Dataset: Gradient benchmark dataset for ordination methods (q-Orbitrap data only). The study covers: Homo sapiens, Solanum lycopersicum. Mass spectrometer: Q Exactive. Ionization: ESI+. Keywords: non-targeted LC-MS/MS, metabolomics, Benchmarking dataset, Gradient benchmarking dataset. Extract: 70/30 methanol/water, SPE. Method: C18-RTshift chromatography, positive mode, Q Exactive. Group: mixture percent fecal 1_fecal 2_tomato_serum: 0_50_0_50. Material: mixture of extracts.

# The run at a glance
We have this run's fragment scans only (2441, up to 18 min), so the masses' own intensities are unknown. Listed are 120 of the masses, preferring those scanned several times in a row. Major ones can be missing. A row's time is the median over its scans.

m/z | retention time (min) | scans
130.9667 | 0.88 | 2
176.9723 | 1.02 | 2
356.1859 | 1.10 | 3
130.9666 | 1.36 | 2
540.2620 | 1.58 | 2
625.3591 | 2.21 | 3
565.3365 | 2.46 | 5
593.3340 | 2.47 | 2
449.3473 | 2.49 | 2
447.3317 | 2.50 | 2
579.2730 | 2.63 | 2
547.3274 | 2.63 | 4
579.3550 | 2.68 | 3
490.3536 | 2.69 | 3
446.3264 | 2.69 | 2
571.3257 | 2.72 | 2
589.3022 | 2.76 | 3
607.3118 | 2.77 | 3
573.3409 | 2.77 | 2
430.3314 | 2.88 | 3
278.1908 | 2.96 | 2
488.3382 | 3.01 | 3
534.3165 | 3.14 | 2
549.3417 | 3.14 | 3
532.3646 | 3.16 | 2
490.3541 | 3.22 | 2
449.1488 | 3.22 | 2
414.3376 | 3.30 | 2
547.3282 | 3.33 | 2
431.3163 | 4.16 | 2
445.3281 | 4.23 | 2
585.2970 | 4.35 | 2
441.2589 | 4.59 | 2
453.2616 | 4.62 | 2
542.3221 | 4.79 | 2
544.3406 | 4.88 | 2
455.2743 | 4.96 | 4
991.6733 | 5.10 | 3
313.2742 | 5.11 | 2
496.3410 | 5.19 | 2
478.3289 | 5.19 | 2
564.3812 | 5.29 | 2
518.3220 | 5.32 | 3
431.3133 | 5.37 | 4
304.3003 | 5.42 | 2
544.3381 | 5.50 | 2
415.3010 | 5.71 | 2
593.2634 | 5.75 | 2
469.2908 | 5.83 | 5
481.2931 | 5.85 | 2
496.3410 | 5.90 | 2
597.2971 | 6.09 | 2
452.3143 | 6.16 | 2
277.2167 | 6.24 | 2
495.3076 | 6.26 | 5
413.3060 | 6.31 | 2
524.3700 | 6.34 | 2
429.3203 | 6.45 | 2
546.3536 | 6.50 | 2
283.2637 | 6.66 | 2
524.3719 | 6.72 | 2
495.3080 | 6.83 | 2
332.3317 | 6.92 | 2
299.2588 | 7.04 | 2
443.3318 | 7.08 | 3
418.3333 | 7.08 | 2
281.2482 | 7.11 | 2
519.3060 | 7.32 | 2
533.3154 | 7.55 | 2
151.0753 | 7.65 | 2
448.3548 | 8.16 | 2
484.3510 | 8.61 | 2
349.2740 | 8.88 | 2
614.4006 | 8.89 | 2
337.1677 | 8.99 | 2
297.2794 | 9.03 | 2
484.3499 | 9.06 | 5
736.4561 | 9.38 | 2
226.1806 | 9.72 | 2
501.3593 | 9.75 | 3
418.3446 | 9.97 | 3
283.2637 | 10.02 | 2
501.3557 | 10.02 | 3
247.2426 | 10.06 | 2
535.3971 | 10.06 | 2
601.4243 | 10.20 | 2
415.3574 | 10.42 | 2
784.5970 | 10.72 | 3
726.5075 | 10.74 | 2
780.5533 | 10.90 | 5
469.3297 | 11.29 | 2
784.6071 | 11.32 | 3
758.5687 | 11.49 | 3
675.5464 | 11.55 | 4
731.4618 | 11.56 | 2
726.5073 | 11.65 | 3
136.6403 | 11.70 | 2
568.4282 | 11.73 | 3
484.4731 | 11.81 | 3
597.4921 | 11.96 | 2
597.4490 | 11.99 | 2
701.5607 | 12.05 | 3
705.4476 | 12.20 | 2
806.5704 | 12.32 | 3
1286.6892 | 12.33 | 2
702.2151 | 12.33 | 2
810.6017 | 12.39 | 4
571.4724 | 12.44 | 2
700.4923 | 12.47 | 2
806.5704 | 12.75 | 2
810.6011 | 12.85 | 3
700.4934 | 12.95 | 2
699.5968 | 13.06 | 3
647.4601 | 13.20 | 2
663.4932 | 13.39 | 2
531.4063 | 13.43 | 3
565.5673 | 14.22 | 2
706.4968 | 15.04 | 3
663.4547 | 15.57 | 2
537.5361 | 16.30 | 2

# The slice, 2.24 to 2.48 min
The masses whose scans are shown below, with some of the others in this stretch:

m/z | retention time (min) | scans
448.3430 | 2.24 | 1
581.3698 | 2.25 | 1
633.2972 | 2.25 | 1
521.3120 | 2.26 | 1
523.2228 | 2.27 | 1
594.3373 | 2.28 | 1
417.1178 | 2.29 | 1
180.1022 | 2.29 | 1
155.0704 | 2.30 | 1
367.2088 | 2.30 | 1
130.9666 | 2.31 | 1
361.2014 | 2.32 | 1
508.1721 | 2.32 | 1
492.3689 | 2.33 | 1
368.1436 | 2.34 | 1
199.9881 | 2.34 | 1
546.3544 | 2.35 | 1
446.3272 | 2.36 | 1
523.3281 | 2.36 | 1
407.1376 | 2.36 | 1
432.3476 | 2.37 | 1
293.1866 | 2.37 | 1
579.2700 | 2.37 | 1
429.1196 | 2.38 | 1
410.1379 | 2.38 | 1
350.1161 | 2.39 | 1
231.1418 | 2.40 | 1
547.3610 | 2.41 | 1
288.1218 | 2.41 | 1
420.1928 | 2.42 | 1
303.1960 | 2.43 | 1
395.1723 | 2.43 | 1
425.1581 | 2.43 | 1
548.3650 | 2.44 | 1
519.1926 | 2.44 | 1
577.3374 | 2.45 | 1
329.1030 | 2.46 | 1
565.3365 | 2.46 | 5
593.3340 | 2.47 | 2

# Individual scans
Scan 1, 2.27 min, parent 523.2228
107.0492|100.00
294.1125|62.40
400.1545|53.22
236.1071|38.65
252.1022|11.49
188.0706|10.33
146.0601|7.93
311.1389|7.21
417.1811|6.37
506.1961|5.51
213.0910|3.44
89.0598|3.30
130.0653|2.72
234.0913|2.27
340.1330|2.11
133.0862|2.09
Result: Likely formula C32H30N2O5 ([M+H]+, ion C32H31N2O5+). Confidence 0.93.
Assigned peaks: 107.0492: C7H7O+; 146.0601: C9H8NO+; 188.0706: C11H10NO2+; 236.1071: C16H14NO+; 252.1022: C16H14NO2+; 294.1125: C18H16NO3+; 311.1389: C18H19N2O3+; 400.1545: C25H22NO4+; 417.1811: C25H25N2O4+; 506.1961: C32H28NO5+ (loss of NH3)

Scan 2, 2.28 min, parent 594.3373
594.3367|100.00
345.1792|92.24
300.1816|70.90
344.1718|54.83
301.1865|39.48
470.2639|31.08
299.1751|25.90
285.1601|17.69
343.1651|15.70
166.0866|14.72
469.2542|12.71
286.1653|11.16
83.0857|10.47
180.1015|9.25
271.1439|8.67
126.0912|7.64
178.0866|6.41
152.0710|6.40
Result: Best ion formula, uncertain: C33H45N4O6+. What was isolated is the M+1 isotope of that ion. Confidence 0.59.

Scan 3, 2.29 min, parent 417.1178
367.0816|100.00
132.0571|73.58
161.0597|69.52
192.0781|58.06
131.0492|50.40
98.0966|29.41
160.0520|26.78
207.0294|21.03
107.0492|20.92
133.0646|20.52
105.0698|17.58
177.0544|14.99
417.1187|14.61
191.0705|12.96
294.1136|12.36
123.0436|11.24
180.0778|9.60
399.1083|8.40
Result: Likely formula C21H20O9 ([M+H]+, ion C21H21O9+). Confidence 0.98. Likely class: Coumarinolignans.
Chance of each structure for C21H20O9 [M+H]+: Cleomiscosin C, COc1cc(C2Oc3c(OC)cc4ccc(=O)oc4c3OC2CO)cc(OC)c1O 0.43; Clemiscosin D, COc1cc(C2Oc3c(c(OC)cc4ccc(=O)oc34)OC2CO)cc(OC)c1O 0.20; COc1cc2ccc(=O)oc2c2c1OC(CO)C(c1ccc(O)c(OC)c1OC)O2 0.03; none of these 0.34
Assigned peaks: 105.0698: C8H9+; 107.0492: C7H7O+; 123.0436: C7H7O2+; 131.0492: C9H7O+; 132.0571: C9H8O+•; 133.0646: C9H9O+; 160.0520: C10H8O2+•; 161.0597: C10H9O2+; 177.0544: C10H9O3+; 191.0705: C11H11O3+; 192.0781: C11H12O3+•; 207.0294: C10H7O5+; 367.0816: C20H15O7+; 399.1083: C21H19O8+ (loss of H2O); 417.1187: C21H21O9+ (precursor)

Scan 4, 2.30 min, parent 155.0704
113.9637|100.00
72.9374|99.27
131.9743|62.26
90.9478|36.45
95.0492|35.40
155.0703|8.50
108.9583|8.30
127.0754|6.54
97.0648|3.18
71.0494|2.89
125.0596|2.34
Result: The ion is C8H11O3+. Some main peaks are unassigned, so the spectrum may be mixed.

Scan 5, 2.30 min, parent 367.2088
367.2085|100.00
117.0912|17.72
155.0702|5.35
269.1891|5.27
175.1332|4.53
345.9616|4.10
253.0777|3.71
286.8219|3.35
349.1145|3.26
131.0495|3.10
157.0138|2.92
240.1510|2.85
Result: Small ions: 157.0138 C6H5O5+, 155.0702 C8H11O3+, 117.0912 C6H13O2+. No confident formula. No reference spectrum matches.

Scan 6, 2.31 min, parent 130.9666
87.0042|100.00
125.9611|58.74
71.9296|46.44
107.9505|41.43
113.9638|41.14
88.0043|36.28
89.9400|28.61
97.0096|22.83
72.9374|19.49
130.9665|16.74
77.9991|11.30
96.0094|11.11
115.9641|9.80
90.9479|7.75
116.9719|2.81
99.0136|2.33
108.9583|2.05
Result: Probably not a sample metabolite as such: iron adduct ion, FeC2H5NO2+. Confidence 0.97.

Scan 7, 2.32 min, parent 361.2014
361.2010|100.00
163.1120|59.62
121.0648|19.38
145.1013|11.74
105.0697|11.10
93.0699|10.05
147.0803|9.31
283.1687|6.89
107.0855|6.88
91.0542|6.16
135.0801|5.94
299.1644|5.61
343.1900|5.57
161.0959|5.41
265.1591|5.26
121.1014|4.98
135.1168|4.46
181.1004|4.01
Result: Level 2: Cortisone | C21H28O5 | [M+H]+ | CC12CCC(=O)C=C1CCC1C2C(=O)CC2(C)C1CCC2(O)C(=O)CO. Class: Lipids and lipid-like molecules > Steroids and steroid derivatives.
Assigned peaks: 91.0542: C7H7+; 93.0699: C7H9+; 105.0697: C8H9+; 107.0855: C8H11+; 121.0648: C8H9O+; 135.0801: C9H11O+; 135.1168: C10H15+; 145.1013: C11H13+; 147.0803: C10H11O+; 161.0959: C11H13O+; 163.1120: C11H15O+; 265.1591: C19H21O+; 283.1687: C19H23O2+ (loss of C2H6O3); 299.1644: C19H23O3+ (loss of C2H6O2); 343.1900: C21H27O4+ (loss of H2O); 361.2010: C21H29O5+ (precursor)

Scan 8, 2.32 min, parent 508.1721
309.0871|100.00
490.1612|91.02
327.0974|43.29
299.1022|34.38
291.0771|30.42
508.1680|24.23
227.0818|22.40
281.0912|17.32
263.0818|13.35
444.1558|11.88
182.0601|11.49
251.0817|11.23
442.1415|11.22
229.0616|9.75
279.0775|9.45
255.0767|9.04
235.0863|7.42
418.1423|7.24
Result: Likely formula C26H25N3O8 ([M+H]+, ion C26H26N3O8+). Confidence 0.94.
Assigned peaks: 182.0601: C12H8NO+; 227.0818: C13H11N2O2+; 229.0616: C12H9N2O3+; 235.0863: C15H11N2O+; 251.0817: C15H11N2O2+; 255.0767: C14H11N2O3+; 263.0818: C16H11N2O2+; 279.0775: C16H11N2O3+; 291.0771: C17H11N2O3+; 299.1022: C16H15N2O4+; 309.0871: C17H13N2O4+; 327.0974: C17H15N2O5+; 442.1415: C25H20N3O5+; 444.1558: C25H22N3O5+ (loss of CH2O2 + H2O); 490.1612: C26H24N3O7+ (loss of H2O); 508.1680: C26H26N3O8+ (precursor)

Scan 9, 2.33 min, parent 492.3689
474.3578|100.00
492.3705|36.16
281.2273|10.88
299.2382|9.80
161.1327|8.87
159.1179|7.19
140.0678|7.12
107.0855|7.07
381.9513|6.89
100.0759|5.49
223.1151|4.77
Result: The ion is C29H50NO5+. Confidence 0.96.
Assigned peaks: 100.0759: C5H10NO+; 107.0855: C8H11+; 159.1179: C12H15+; 161.1327: C12H17+; 299.2382: C21H31O+; 474.3578: C29H48NO4+ (loss of H2O); 492.3705: C29H50NO5+ (precursor)

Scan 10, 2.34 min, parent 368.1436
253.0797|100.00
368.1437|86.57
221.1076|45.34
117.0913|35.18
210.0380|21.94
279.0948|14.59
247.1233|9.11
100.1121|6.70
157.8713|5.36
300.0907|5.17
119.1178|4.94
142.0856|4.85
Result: Likely formula C20H21N3O2S ([M+H]+, ion C20H22N3O2S+). Confidence 0.96. Likely class: Benzothiazepines.
Chance of each structure for C20H21N3O2S [M+H]+: O=C(O)CCN1CCN(C2=Nc3ccccc3Sc3ccccc32)CC1 0.36; COC(=O)CN1CCN(C2=Nc3ccccc3Sc3ccccc32)CC1 (in silico) 0.14; none of these 0.50
Assigned peaks: 100.1121: C6H14N+; 117.0913: C6H13O2+; 142.0856: C7H12NO2+; 210.0380: C13H8NS+; 221.1076: C15H13N2+; 247.1233: C17H15N2+; 253.0797: C15H13N2S+; 279.0948: C17H15N2S+ (loss of C3H7NO2); 368.1437: C20H22N3O2S+ (precursor)

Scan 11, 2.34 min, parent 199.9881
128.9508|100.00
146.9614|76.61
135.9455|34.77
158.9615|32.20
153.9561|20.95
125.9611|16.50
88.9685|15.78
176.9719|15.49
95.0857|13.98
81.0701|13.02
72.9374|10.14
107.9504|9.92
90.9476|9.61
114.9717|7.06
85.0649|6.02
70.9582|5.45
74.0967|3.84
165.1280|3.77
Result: Likely inorganic or metal-containing ion. Confidence 0.80.

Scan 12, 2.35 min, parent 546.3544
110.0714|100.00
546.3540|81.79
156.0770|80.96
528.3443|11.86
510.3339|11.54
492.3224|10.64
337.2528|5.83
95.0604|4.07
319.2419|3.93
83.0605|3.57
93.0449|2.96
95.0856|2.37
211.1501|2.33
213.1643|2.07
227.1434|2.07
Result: Likely formula C30H47N3O6 ([M+H]+, ion C30H48N3O6+). Confidence 0.98. Likely class: Steroids and steroid derivatives.
Chance of each structure for C30H47N3O6 [M+H]+: His-CA, CC(CCC(=O)NC(Cc1cnc[nH]1)C(=O)O)C1CCC2C3C(O)CC4CC(O)CCC4(C)C3CC(O)C12C 0.14; His-bMCA, CC(CCC(=O)NC(Cc1cnc[nH]1)C(=O)O)C1CCC2C3C(O)C(O)C4CC(O)CCC4(C)C3CCC12C (in silico) 0.08; none of these 0.78
Assigned peaks: 95.0604: C5H7N2+; 110.0714: C5H8N3+; 156.0770: C6H10N3O2+; 337.2528: C24H33O+; 492.3224: C30H42N3O3+ (loss of 3 H2O); 510.3339: C30H44N3O4+ (loss of 2 H2O); 528.3443: C30H46N3O5+ (loss of H2O); 546.3540: C30H48N3O6+ (precursor)

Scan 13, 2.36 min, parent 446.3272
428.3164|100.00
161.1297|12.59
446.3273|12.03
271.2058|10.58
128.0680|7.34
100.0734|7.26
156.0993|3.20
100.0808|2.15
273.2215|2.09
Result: The ion is C27H44NO4+. Confidence 1.00. Likely class: Steroids and steroid derivatives.
Assigned peaks: 271.2058: C19H27O+; 428.3164: C27H42NO3+ (loss of H2O); 446.3273: C27H44NO4+ (precursor)

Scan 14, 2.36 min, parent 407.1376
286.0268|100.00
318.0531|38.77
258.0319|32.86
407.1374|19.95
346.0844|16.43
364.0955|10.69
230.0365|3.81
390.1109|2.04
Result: The ion is C20H24ClN2O5+.

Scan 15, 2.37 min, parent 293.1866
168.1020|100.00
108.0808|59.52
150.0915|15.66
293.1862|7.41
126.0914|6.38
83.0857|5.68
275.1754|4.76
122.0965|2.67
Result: The ion is C16H25N2O3+. Confidence 0.98.
Assigned peaks: 83.0857: C6H11+; 108.0808: C7H10N+; 126.0914: C7H12NO+; 150.0915: C9H12NO+; 168.1020: C9H14NO2+; 275.1754: C16H23N2O2+ (loss of H2O); 293.1862: C16H25N2O3+ (precursor)

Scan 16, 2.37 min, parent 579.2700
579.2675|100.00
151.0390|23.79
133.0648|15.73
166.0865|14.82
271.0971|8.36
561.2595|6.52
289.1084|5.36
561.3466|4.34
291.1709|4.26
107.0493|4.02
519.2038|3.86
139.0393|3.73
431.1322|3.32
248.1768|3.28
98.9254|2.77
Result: Losses from the precursor: H2O to 561.2595. Small ions: 139.0393 C7H7O3+, 107.0493 C7H7O+. Formula candidates: C32H39N2O8+ 0.27. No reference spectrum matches.

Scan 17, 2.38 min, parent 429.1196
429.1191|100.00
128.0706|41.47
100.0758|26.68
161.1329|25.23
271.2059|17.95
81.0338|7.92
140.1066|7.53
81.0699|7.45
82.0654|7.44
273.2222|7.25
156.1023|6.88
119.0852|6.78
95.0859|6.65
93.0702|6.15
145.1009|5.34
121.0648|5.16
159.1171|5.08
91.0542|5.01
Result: [M+Na]+ of C20H23ClN2O5, probably Amlodipine metabolite M9, CCOC(=O)c1c(COCCN)nc(C)c(C(=O)OC)c1-c1ccccc1Cl. Confidence 0.82. Likely class: Pyridines and derivatives. This ion alone may not settle the call.
Assigned peaks: 81.0338: C5H5O+; 81.0699: C6H9+; 82.0654: C5H8N+; 91.0542: C7H7+; 93.0702: C7H9+; 95.0859: C7H11+; 100.0758: C5H10NO+; 119.0852: C9H11+; 121.0648: C8H9O+; 128.0706: C6H10NO2+; 140.1066: C8H14NO+; 145.1009: C11H13+; 156.1023: C8H14NO2+; 159.1171: C12H15+; 161.1329: C12H17+; 429.1191: C20H23ClN2NaO5+ (precursor)

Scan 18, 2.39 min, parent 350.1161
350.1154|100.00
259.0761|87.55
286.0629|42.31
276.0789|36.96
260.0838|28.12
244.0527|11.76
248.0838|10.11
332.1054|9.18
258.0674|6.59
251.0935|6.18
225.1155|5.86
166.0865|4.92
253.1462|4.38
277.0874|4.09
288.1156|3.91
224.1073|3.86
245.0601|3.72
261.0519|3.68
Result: Losses from the precursor: H2O to 332.1054. Formula candidates: C17H21NO5P+ 0.83; C18H21ClNO4+ 0.13. The first would be C17H20NO5P as [M+H]+. If C17H21NO5P+: assigned product ions: 332.1054 C17H19NO4P+, 286.0629 C15H13NO3P+, 276.0789 C14H15NO3P+, 245.0601 C17H9O2+, 224.1073 C15H14NO+, 166.0865 C9H12NO2+. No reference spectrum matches.

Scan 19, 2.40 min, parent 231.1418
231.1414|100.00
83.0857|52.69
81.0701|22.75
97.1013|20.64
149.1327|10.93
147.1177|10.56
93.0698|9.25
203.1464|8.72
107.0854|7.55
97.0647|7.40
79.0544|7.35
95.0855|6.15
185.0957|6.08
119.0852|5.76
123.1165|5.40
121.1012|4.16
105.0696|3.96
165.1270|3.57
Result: Losses from the precursor: CO to 203.1464. Formula candidates: C12H23O2S+ 0.78. If C12H23O2S+: fragment formulas: 203.1464 C11H23OS+, 165.1270 C11H17O+, 149.1327 C11H17+, 147.1177 C11H15+, 123.1165 C9H15+, 119.0852 C9H11+, 107.0854 C8H11+, 105.0696 C8H9+, 97.1013 C7H13+, 97.0647 C6H9O+, 95.0855 C7H11+, 93.0698 C7H9+, 83.0857 C6H11+, 81.0701 C6H9+, 79.0544 C6H7+. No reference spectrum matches.

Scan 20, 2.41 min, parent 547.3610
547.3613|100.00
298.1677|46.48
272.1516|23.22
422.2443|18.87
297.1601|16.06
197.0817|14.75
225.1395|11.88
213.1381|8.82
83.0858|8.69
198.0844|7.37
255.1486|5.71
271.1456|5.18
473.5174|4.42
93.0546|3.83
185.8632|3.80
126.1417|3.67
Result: Small ions: 93.0546 C3H9O3+, 83.0858 C6H11+. No confident formula. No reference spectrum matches.

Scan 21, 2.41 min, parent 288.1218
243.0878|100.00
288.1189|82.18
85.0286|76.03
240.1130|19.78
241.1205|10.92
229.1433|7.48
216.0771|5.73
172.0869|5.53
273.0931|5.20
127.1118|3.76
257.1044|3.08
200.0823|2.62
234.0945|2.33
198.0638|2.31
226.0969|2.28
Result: Small ions: 172.0869 C10H10N3+, 85.0286 C4H5O2+. No confident formula. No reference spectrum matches.

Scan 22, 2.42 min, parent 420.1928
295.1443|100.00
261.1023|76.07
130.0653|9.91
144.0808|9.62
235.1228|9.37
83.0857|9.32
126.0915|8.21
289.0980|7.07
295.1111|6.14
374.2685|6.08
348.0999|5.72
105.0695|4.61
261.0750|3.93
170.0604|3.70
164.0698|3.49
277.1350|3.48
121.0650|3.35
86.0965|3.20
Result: Formula candidates: C24H26N3O4+ 0.75. The first would be C24H25N3O4 as [M+H]+. If C24H26N3O4+: fragment formulas: 295.1443 C18H19N2O2+, 289.0980 C18H13N2O2+, 261.1023 C17H13N2O+, 235.1228 C16H15N2+, 144.0808 C10H10N+, 130.0653 C9H8N+, 126.0915 C7H12NO+, 105.0695 C8H9+, 83.0857 C6H11+. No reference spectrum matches.

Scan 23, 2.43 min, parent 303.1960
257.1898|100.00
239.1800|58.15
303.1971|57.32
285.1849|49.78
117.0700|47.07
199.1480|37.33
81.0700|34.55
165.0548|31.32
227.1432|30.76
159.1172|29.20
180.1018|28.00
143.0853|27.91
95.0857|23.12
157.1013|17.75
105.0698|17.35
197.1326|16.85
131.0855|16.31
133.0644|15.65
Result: The ion is C19H27O3+. Confidence 1.00.
Assigned peaks: 81.0700: C6H9+; 95.0857: C7H11+; 105.0698: C8H9+; 117.0700: C9H9+; 131.0855: C10H11+; 133.0644: C9H9O+; 143.0853: C11H11+; 157.1013: C12H13+; 159.1172: C12H15+; 165.0548: C9H9O3+; 197.1326: C15H17+; 199.1480: C15H19+; 227.1432: C16H19O+ (loss of C3H8O2); 239.1800: C18H23+ (loss of CH2O2 + H2O); 257.1898: C18H25O+ (loss of CH2O2); 285.1849: C19H25O2+ (loss of H2O); 303.1971: C19H27O3+ (precursor)

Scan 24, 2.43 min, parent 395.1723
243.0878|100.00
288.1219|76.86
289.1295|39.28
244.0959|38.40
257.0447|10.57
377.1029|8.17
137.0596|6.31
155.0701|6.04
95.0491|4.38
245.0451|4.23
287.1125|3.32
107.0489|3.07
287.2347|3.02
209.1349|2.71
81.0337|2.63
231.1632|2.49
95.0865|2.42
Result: Best ion formula, uncertain: C21H23N4O4+. Confidence 0.53.
Assigned peaks: 95.0491: C6H7O+; 137.0596: C8H9O2+; 155.0701: C8H11O3+; 243.0878: C12H11N4O2+; 244.0959: C12H12N4O2+•; 288.1219: C14H16N4O3+•; 289.1295: C14H17N4O3+

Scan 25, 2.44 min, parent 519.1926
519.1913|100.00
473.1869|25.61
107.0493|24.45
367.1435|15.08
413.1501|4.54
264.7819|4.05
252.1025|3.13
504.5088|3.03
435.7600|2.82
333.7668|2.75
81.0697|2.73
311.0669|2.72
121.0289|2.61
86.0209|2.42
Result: C32H27N2O5+ fits the precursor's mass; [M+H]+ of C32H26N2O5. Structure not assigned.
Assigned peaks: 81.0697: C6H9+; 107.0493: C7H7O+; 121.0289: C7H5O2+; 252.1025: C16H14NO2+; 311.0669: C16H11N2O5+; 367.1435: C24H19N2O2+; 413.1501: C25H21N2O4+; 473.1869: C31H25N2O3+ (loss of CH2O2); 519.1913: C32H27N2O5+ (precursor)

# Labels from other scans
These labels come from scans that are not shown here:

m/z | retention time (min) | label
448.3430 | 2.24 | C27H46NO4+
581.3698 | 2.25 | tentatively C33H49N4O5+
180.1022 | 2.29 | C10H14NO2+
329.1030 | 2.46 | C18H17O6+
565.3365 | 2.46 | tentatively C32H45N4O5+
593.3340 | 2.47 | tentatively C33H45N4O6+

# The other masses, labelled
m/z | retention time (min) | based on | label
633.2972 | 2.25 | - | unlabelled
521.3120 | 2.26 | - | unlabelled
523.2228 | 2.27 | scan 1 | probably C32H30N2O5 [M+H]+
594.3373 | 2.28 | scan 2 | perhaps an isotope peak of C33H45N4O6+
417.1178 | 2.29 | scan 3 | probably C21H20O9 [M+H]+
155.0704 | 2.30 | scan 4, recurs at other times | probably C8H11O3+ (the spectrum may be mixed) (perhaps background, or a peak's tail)
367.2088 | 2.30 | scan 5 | unlabelled
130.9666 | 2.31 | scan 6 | probably an iron adduct ion
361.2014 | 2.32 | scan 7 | putatively Cortisone, C21H28O5 [M+H]+
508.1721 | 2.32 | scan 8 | probably C26H25N3O8 [M+H]+
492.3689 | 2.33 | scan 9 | C29H50NO5+
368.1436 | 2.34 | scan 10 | probably C20H21N3O2S [M+H]+
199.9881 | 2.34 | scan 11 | probably an inorganic or metal-containing ion
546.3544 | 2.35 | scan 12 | probably C30H47N3O6 [M+H]+
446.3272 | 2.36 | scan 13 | C27H44NO4+
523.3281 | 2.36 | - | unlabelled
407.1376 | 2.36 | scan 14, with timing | probably [M+H]+ of the molecule that gives 429.1196 (likely Amlodipine metabolite M9)
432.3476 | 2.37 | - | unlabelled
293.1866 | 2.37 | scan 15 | C16H25N2O3+
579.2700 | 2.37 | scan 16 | unlabelled
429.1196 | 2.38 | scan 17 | likely Amlodipine metabolite M9, C20H23ClN2O5 [M+Na]+
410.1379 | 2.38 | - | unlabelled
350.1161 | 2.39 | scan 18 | unlabelled
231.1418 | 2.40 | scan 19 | unlabelled
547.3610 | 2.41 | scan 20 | unlabelled
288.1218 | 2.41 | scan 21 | unlabelled
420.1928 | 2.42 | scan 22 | unlabelled
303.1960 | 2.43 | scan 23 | C19H27O3+
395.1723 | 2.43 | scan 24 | tentatively C21H23N4O4+
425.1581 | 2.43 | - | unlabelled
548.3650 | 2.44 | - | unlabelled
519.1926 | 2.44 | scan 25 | probably C32H26N2O5 [M+H]+
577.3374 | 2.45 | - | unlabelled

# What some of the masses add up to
- At 2.38 min, 2 masses probably come from one molecule, likely Amlodipine metabolite M9 (C20H23ClN2O5): 429.1196 [M+Na]+ and 407.1376 [M+H]+.